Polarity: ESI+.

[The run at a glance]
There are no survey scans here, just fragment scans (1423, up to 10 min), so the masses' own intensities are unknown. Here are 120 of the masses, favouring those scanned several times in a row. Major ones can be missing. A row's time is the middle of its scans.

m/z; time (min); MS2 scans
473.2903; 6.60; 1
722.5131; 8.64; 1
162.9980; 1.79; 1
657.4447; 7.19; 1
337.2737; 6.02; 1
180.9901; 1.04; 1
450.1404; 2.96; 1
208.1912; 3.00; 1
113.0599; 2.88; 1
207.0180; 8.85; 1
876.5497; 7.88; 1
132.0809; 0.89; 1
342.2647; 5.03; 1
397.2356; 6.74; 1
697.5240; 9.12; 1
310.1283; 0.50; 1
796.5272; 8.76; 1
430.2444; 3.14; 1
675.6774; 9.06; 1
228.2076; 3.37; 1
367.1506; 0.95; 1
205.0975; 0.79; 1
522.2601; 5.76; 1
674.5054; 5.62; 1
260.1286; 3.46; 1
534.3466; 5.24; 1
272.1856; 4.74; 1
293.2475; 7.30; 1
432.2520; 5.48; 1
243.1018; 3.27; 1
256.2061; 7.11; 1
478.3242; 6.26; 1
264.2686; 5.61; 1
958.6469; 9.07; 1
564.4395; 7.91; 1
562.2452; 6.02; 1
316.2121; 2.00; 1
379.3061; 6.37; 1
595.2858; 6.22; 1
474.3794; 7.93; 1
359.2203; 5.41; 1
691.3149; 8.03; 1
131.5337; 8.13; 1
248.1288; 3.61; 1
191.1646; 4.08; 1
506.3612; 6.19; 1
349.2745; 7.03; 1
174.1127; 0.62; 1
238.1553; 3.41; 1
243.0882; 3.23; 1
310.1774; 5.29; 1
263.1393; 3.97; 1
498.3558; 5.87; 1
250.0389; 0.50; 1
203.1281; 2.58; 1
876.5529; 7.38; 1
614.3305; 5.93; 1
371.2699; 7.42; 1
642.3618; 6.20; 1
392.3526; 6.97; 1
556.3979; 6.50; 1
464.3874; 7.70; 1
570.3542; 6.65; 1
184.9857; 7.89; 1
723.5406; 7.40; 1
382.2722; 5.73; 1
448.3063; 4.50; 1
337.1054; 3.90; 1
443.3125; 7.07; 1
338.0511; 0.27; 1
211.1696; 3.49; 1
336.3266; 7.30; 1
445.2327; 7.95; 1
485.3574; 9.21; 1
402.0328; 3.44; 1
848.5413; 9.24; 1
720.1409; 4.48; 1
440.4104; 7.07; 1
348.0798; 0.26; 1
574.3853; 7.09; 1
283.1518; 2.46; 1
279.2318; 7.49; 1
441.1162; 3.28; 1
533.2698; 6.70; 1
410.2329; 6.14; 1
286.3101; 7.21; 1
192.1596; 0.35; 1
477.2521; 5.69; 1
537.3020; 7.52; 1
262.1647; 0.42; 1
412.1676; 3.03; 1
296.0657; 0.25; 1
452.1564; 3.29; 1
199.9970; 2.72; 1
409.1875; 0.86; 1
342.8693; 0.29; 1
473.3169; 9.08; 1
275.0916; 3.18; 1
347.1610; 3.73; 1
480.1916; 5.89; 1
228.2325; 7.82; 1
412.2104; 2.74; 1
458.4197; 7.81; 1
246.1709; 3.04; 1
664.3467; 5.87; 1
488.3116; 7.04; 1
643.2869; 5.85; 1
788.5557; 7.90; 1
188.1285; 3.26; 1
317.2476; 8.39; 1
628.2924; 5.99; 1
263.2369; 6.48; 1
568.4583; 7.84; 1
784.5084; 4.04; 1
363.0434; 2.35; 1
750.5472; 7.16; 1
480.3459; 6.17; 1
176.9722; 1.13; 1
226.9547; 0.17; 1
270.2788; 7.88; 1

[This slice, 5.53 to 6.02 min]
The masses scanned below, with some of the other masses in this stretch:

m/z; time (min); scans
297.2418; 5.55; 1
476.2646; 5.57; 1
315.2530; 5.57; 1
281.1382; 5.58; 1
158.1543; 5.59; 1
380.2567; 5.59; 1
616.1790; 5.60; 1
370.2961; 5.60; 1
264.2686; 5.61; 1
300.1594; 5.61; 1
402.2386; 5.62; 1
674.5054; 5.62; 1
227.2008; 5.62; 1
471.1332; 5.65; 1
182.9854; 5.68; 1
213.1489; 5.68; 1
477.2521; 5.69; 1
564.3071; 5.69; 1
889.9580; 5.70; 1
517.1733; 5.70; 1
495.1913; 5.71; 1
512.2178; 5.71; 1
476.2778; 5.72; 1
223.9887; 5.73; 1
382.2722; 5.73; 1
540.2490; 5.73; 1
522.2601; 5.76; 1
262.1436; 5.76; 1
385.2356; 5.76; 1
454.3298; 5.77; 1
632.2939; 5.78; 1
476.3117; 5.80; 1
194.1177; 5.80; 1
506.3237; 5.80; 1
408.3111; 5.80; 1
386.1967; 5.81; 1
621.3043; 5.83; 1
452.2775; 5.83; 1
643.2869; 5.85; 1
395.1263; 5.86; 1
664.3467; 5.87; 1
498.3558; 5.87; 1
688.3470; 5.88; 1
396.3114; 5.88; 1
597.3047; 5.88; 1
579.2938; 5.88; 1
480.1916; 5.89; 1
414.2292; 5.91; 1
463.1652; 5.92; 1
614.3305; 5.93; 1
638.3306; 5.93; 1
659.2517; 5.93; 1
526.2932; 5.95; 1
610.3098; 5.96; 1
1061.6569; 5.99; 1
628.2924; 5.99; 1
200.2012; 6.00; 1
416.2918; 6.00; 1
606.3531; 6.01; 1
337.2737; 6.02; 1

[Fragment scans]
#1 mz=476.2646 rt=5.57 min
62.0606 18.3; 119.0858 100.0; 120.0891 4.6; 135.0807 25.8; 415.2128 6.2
Tentative formulas, best first: C26H38NO7+ 0.85. Assuming C26H38NO7+: fragments: 415.2128 C24H31O6+, 135.0807 C9H11O+, 119.0858 C9H11+.

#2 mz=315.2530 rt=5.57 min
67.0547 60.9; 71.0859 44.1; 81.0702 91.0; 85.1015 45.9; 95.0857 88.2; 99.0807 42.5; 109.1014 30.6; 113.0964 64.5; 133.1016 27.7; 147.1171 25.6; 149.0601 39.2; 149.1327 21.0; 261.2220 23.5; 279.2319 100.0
Likely formula C18H34O4 ([M+H]+, ion C18H35O4+).
Peak formulas, by exact mass: 279.2319 C18H31O2+ (2 H2O lost) | 261.2220 C18H29O+ (3 H2O lost) | 149.1327 C11H17+ | 147.1171 C11H15+ | 133.1016 C10H13+ | 113.0964 C7H13O+ | 109.1014 C8H13+ | 99.0807 C6H11O+ | 95.0857 C7H11+ | 85.1015 C6H13+ | 81.0702 C6H9+ | 71.0859 C5H11+ | 67.0547 C5H7+

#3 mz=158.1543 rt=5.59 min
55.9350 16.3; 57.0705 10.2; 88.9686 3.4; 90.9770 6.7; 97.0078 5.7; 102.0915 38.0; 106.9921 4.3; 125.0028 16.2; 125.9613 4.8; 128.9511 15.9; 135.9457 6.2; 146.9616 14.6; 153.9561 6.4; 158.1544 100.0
Likely formula C9H19NO ([M+H]+, ion C9H20NO+).

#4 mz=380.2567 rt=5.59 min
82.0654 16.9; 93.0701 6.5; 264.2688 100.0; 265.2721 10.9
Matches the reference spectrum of SPBP 18:1;O2: C18H38NO5P, ion [M+H]+.
Peak formulas, by exact mass: 93.0701 C7H9+ | 82.0654 C5H8N+

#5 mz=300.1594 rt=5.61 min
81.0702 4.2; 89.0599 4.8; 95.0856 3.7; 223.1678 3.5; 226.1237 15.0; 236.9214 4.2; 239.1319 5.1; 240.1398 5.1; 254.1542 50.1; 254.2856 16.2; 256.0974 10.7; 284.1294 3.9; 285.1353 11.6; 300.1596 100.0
Best ion formula, uncertain: C18H22NO3+. This scan alone may not settle the call.
Peak formulas, by exact mass: 300.1596 C18H22NO3+ precursor | 285.1353 C17H19NO3+• | 284.1294 C17H18NO3+ (CH4 lost) | 256.0974 C15H14NO3+ (C3H8 lost) | 254.1542 C17H20NO+ (CH2O2 lost) | 240.1398 C16H18NO+ (C2H4O2 lost) | 239.1319 C16H17NO+• | 226.1237 C15H16NO+ (C3H6O2 lost) | 95.0856 C7H11+ | 81.0702 C6H9+

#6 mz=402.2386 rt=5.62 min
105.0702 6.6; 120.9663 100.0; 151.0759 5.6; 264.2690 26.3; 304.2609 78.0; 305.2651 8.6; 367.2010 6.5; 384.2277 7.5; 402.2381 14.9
Comes out with scan 4, and the two masses fit one molecule, C18H38NO5P, as [M+H]+ there and [M+Na]+ here. So this ion is probably C18H38NNaO5P+.

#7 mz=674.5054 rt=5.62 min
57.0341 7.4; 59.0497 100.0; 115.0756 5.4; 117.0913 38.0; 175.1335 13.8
[M+NH4]+ of C33H68O12, probably PPG (11), CC(O)COC(C)COC(C)COC(C)COC(C)COC(C)COC(C)COC(C)COC(C)COC(C)COC(C)CO.
Chance of each structure for C33H68O12 [M+NH4]+: PPG (11), CC(O)COC(C)COC(C)COC(C)COC(C)COC(C)COC(C)COC(C)COC(C)COC(C)COC(C)CO (0.83) | other (0.17)
Peak formulas, by exact mass: 175.1335 C9H19O3+ | 117.0913 C6H13O2+ | 115.0756 C6H11O2+ | 59.0497 C3H7O+ | 57.0341 C3H5O+

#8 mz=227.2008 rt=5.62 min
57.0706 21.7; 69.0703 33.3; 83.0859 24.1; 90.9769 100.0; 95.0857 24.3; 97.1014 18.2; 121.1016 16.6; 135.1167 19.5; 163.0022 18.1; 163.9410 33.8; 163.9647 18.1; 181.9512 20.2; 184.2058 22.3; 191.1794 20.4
Likely formula C14H26O2 ([M+H]+, ion C14H27O2+). Some main peaks are unassigned, so the spectrum may be mixed.

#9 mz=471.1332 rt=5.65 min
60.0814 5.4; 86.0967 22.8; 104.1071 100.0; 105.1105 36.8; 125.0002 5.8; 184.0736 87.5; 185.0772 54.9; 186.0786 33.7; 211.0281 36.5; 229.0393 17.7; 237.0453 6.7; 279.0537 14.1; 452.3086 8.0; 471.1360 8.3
Fragments with one fitting formula: 104.1071 C5H14NO+, 86.0967 C5H12N+, 60.0814 C3H10N+. Often a marker: 104.1071 (choline); isomers are possible.

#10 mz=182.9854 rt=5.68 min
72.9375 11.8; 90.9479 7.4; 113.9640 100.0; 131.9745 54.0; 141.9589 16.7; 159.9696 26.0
Reads as inorganic or metal-containing ion.

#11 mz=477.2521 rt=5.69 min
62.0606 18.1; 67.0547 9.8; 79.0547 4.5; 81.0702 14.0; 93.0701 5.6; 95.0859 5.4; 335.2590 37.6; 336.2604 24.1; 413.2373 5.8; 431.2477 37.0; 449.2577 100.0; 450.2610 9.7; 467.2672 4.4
Mass differences fit CO to 449.2577, CH2O2 to 431.2477. Tentative formulas, best first: C25H38N2O5P+ 0.53. If right, neutral C25H37N2O5P, [M+H]+. Assuming C25H38N2O5P+: assigned ions: 449.2577 C24H38N2O4P+, 431.2477 C24H36N2O3P+, 95.0859 C7H11+, 93.0701 C7H9+, 81.0702 C6H9+, 79.0547 C6H7+, 67.0547 C5H7+, 62.0606 C2H8NO+.

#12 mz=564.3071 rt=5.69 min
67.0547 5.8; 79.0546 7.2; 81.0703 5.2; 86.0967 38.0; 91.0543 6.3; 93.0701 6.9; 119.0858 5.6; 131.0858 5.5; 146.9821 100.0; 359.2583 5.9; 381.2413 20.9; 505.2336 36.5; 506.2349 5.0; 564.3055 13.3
Likely the lipid LPC 20:5 (C28H48NO7P, [M+Na]+).
Peak formulas, by exact mass: 564.3055 C28H48NNaO7P+ precursor | 505.2336 C25H39NaO7P+ (C3H9N lost) | 359.2583 C23H35O3+ | 146.9821 C2H5NaO4P+ | 131.0858 C10H11+ | 119.0858 C9H11+ | 93.0701 C7H9+ | 91.0543 C7H7+ | 86.0967 C5H12N+ | 81.0703 C6H9+ | 79.0546 C6H7+ | 67.0547 C5H7+

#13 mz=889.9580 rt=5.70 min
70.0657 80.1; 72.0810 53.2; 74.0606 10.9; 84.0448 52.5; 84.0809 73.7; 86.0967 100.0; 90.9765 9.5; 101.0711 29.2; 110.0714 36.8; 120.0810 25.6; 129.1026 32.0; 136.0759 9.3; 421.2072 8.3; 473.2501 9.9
Fragments with one fitting formula: 136.0759 C8H10NO+, 129.1026 C6H13N2O+, 120.0810 C8H10N+, 110.0714 C5H8N3+, 101.0711 C4H9N2O+, 86.0967 C5H12N+, 84.0809 C5H10N+, 84.0448 C4H6NO+, 74.0606 C3H8NO+, 72.0810 C4H10N+, 70.0657 C4H8N+. Often a marker: 120.0810 (phenylalanine immonium), 110.0714 (histidine immonium), 86.0967 (leucine or isoleucine immonium); isomers are possible.

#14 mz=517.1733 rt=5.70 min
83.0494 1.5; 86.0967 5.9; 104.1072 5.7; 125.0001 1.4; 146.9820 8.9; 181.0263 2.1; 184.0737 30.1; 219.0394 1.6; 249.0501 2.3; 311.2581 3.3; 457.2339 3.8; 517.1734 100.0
Fragments with one fitting formula: 104.1072 C5H14NO+, 86.0967 C5H12N+. Often a marker: 104.1072 (choline); isomers are possible.

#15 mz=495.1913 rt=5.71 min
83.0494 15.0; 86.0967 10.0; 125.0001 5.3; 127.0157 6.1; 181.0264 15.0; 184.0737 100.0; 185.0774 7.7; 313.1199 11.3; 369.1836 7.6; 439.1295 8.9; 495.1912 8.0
Fragments with one fitting formula: 86.0967 C5H12N+, 83.0494 C5H7O+.

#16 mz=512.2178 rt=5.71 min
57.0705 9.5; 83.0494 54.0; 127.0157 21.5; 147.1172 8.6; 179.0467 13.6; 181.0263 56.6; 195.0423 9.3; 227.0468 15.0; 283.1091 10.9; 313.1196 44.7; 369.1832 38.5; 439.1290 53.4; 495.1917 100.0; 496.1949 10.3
Mass differences fit NH3 to 495.1917. Tentative formulas, best first: C21H40NO9P2+ 0.79; C26H34F3NO4P+ 0.14. Assuming C21H40NO9P2+: fragment formulas: 495.1917 C21H37O9P2+, 439.1290 C17H29O9P2+, 369.1832 C19H30O5P+, 313.1196 C15H22O5P+, 283.1091 C14H20O4P+, 227.0468 C10H12O4P+, 195.0423 C6H12O5P+, 181.0263 C5H10O5P+, 179.0467 C6H12O4P+, 147.1172 C11H15+, 127.0157 C2H8O4P+, 83.0494 C5H7O+, 57.0705 C4H9+.

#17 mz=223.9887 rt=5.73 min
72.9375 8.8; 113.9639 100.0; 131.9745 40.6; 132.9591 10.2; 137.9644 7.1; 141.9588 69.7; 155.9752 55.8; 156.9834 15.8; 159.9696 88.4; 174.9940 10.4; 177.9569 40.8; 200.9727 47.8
Reads as inorganic or metal-containing ion.

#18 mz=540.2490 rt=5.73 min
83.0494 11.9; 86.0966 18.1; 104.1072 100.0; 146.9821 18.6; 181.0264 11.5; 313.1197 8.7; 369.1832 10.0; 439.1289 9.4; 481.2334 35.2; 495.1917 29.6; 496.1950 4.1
Mass differences fit C2H7N to 495.1917. Fragments with one fitting formula: 104.1072 C5H14NO+, 86.0966 C5H12N+, 83.0494 C5H7O+. Often a marker: 104.1072 (choline), 86.0966 (leucine or isoleucine immonium); isomers are possible.

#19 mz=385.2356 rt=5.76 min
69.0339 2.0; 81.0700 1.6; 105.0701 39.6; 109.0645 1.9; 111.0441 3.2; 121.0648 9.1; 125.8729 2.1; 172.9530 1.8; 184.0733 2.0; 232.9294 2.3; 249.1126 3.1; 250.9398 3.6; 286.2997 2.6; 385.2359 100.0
Best ion formula, uncertain: C22H34NaO4+. This scan alone may not settle the call.
Peak formulas, by exact mass: 385.2359 C22H34NaO4+ precursor | 249.1126 C14H17O4+ (C8H17Na lost) | 121.0648 C8H9O+ | 111.0441 C6H7O2+ | 109.0645 C7H9O+ | 105.0701 C8H9+ | 81.0700 C6H9+ | 69.0339 C4H5O+

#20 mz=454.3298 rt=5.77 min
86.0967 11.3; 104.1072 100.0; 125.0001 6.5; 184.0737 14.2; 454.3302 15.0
Likely the lipid LPC O-14:0 (C22H48NO6P, [M+H]+).
Peak formulas, by exact mass: 454.3302 C22H49NO6P+ precursor | 184.0737 C5H15NO4P+ | 125.0001 C2H6O4P+ | 104.1072 C5H14NO+ | 86.0967 C5H12N+

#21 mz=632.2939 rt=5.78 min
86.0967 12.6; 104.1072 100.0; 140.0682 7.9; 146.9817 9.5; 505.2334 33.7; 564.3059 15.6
Fragments with one fitting formula: 104.1072 C5H14NO+, 86.0967 C5H12N+. Often a marker: 104.1072 (choline); isomers are possible.

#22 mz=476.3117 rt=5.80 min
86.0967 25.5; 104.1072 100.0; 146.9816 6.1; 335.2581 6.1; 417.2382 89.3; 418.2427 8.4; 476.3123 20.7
Comes out with scan 20, and together they fit one molecule, C22H48NO6P, as [M+H]+ there and [M+Na]+ here. Likely the lipid LPC O-14:0 (C22H48NO6P, [M+Na]+).
Peak formulas, by exact mass: 476.3123 C22H48NNaO6P+ precursor | 417.2382 C19H39NaO6P+ (C3H9N lost) | 335.2581 C21H35O3+ | 146.9816 C2H5NaO4P+ | 104.1072 C5H14NO+ | 86.0967 C5H12N+

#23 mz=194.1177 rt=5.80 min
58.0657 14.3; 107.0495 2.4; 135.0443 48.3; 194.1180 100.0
[M]+ of C11H16NO2; best candidate, uncertain: (4-carboxyphenyl)methyl-trimethylazanium, C[N+](C)(C)Cc1ccc(C(=O)O)cc1.
Chance of each structure for C11H16NO2 [M]+: (4-carboxyphenyl)methyl-trimethylazanium, C[N+](C)(C)Cc1ccc(C(=O)O)cc1 (0.58) | (3-carboxyphenyl)methyl-trimethylazanium, C[N+](C)(C)Cc1cccc(C(=O)O)c1 (0.06) | other (0.36)
Peak formulas, by exact mass: 194.1180 C11H16NO2+ precursor | 135.0443 C8H7O2+ (C3H9N lost) | 107.0495 C7H7O+ (C4H9NO lost) | 58.0657 C3H8N+ (C8H8O2 lost)

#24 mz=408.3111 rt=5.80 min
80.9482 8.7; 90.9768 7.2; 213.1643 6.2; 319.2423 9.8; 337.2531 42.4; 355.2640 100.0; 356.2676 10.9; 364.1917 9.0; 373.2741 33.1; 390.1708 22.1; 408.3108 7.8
Likely formula C24H38O4 ([M+NH4]+, ion C24H42NO4+). Likely class: Steroids and steroid derivatives.
Chance of each structure for C24H38O4 [M+NH4]+: 12alpha-hydroxy-3-oxo-5beta-cholan-24-oate, CC(CCC(=O)O)C1CCC2C3CCC4CC(=O)CCC4(C)C3CC(O)C12C (0.28) | 7alpha-hydroxy-3-oxo-5beta-cholan-24-oate, CC(CCC(=O)O)C1CCC2C3C(O)CC4CC(=O)CCC4(C)C3CCC12C (0.21) | CC(CCC(=O)O)C1CCC2C3CC(=O)C4CC(O)CCC4(C)C3CCC12C (0.03) | other (0.48)
Peak formulas, by exact mass: 408.3108 C24H42NO4+ precursor | 373.2741 C24H37O3+ (H2O + NH3 lost) | 355.2640 C24H35O2+ (2 H2O + NH3 lost) | 337.2531 C24H33O+ | 319.2423 C24H31+ | 213.1643 C16H21+

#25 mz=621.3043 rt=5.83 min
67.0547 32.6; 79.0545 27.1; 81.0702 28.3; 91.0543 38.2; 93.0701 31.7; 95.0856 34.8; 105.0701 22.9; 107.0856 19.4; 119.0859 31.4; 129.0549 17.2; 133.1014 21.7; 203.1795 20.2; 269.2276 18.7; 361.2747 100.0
A weak lead: LPI 20:4, C29H49O12P, [M+H]+.
Peak formulas, by exact mass: 361.2747 C23H37O3+ | 269.2276 C20H29+ | 203.1795 C15H23+ | 133.1014 C10H13+ | 129.0549 C6H9O3+ | 119.0859 C9H11+ | 107.0856 C8H11+ | 105.0701 C8H9+ | 95.0856 C7H11+ | 93.0701 C7H9+ | 91.0543 C7H7+ | 81.0702 C6H9+ | 79.0545 C6H7+ | 67.0547 C5H7+

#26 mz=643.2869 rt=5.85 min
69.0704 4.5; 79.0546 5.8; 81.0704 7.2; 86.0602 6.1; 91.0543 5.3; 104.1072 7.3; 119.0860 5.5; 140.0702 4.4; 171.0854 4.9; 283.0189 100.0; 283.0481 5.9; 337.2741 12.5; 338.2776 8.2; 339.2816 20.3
Appears at about the same time as scan 25, and the two masses fit one molecule, C29H49O12P, as [M+H]+ there and [M+Na]+ here. Likely the lipid LPI 20:4 (C29H49O12P, [M+Na]+). This scan alone may not settle the call.
Peak formulas, by exact mass: 337.2741 C21H37O3+ | 283.0189 C6H13NaO9P+ | 119.0860 C9H11+ | 91.0543 C7H7+ | 81.0704 C6H9+ | 79.0546 C6H7+ | 69.0704 C5H9+

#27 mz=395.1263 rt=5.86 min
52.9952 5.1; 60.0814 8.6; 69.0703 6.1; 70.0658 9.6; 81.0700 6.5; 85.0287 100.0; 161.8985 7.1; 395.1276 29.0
Fragments with one fitting formula: 85.0287 C4H5O2+, 81.0700 C6H9+, 70.0658 C4H8N+, 69.0703 C5H9+, 60.0814 C3H10N+. Often a marker: 85.0287 (the acylcarnitine marker); isomers are possible.

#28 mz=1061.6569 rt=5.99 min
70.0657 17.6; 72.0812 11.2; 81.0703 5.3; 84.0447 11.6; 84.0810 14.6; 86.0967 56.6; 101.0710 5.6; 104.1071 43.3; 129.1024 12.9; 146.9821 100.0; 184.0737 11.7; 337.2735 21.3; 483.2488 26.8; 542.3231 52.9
Likely the lipid LPC 18:2 (C26H50NO7P, [2M+Na]+). Another ion of the same compound would help confirm this.
Peak formulas, by exact mass: 146.9821 C2H5NaO4P+ | 129.1024 C6H13N2O+ | 104.1071 C5H14NO+ | 101.0710 C4H9N2O+ | 86.0967 C5H12N+ | 84.0810 C5H10N+ | 84.0447 C4H6NO+ | 81.0703 C6H9+ | 72.0812 C4H10N+ | 70.0657 C4H8N+

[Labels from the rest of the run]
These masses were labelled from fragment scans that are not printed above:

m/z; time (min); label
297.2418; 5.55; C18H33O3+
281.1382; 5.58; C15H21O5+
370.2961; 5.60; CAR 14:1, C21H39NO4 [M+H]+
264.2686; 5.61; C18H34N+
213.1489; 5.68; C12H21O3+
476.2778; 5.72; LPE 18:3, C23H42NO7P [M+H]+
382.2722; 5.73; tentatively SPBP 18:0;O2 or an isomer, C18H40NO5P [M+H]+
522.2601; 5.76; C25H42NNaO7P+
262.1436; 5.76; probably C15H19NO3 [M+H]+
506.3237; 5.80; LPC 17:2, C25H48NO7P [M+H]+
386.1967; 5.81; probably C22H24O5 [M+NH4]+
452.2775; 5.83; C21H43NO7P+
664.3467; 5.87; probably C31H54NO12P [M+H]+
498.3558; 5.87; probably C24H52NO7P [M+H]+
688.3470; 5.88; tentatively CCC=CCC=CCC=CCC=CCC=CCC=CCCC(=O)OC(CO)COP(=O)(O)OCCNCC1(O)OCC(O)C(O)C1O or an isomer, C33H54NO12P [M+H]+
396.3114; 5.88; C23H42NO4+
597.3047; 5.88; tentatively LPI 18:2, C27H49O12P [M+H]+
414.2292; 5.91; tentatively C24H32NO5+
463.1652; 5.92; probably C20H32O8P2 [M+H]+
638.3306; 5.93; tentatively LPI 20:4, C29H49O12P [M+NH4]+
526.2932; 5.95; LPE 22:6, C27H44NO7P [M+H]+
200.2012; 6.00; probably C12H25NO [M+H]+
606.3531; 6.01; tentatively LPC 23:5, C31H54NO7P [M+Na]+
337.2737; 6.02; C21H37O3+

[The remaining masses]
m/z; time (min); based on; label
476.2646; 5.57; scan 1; unknown
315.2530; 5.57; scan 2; probably C18H34O4 [M+H]+
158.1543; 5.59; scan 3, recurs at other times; probably C9H19NO [M+H]+ (perhaps background, or a peak's tail)
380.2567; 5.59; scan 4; putatively SPBP 18:1;O2, C18H38NO5P [M+H]+
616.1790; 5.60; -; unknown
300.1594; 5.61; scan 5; tentatively C18H22NO3+
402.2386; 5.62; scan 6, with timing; probably [M+Na]+ of the molecule that gives 380.2567 (putatively SPBP 18:1;O2)
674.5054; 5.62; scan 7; likely PPG (11), C33H68O12 [M+NH4]+, usually a lab contaminant
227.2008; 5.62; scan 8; probably C14H26O2 [M+H]+ (the spectrum may be mixed)
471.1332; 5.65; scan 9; unknown
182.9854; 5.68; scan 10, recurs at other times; probably an inorganic or metal-containing ion (perhaps background, or a peak's tail)
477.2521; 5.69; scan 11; unknown
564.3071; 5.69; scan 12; likely LPC 20:5, C28H48NO7P [M+Na]+
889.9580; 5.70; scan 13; unknown
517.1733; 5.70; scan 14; unknown
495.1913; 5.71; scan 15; unknown
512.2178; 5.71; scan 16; unknown
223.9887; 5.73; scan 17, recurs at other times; probably an inorganic or metal-containing ion (perhaps background, or a peak's tail)
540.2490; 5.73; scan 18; unknown
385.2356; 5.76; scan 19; tentatively C22H34NaO4+
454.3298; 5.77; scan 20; likely LPC O-14:0, C22H48NO6P [M+H]+
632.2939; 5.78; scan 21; unknown
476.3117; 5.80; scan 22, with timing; probably [M+Na]+ of the molecule that gives 454.3298 (likely LPC O-14:0)
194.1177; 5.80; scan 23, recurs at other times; tentatively (4-carboxyphenyl)methyl-trimethylazanium, C11H16NO2 [M]+, usually a lab contaminant (perhaps background, or a peak's tail)
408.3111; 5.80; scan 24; probably C24H38O4 [M+NH4]+
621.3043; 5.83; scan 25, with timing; probably [M+H]+ of the molecule that gives 643.2869 (likely LPI 20:4)
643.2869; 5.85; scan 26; likely LPI 20:4, C29H49O12P [M+Na]+
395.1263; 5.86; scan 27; unknown
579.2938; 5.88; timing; probably [M+H-H2O]+ of the molecule that gives 597.3047 (tentatively LPI 18:2)
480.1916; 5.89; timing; probably [M+NH4]+ of the molecule that gives 463.1652 (C20H32O8P2)
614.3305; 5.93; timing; probably [M+NH4]+ of the molecule that gives 597.3047 (tentatively LPI 18:2)
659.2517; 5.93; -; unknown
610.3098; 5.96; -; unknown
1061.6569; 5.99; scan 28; likely LPC 18:2, C26H50NO7P [2M+Na]+
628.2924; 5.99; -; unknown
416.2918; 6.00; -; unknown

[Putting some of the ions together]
- At 5.59 min, 2 masses probably come from one molecule, putatively SPBP 18:1;O2 (C18H38NO5P): 380.2567 [M+H]+ and 402.2386 [M+Na]+.
- At 5.77 min, 2 masses probably come from one molecule, likely LPC O-14:0 (C22H48NO6P): 454.3298 [M+H]+ and 476.3117 [M+Na]+.
- At 5.85 min, 2 masses probably come from one molecule, likely LPI 20:4 (C29H49O12P): 643.2869 [M+Na]+ and 621.3043 [M+H]+.
- At 5.88 min, 3 masses probably come from one molecule, tentatively LPI 18:2 (C27H49O12P): 597.3047 [M+H]+, 614.3305 [M+NH4]+ and 579.2938 [M+H-H2O]+.
- At 5.92 min, 2 masses probably come from one molecule, C20H32O8P2: 463.1652 [M+H]+ and 480.1916 [M+NH4]+.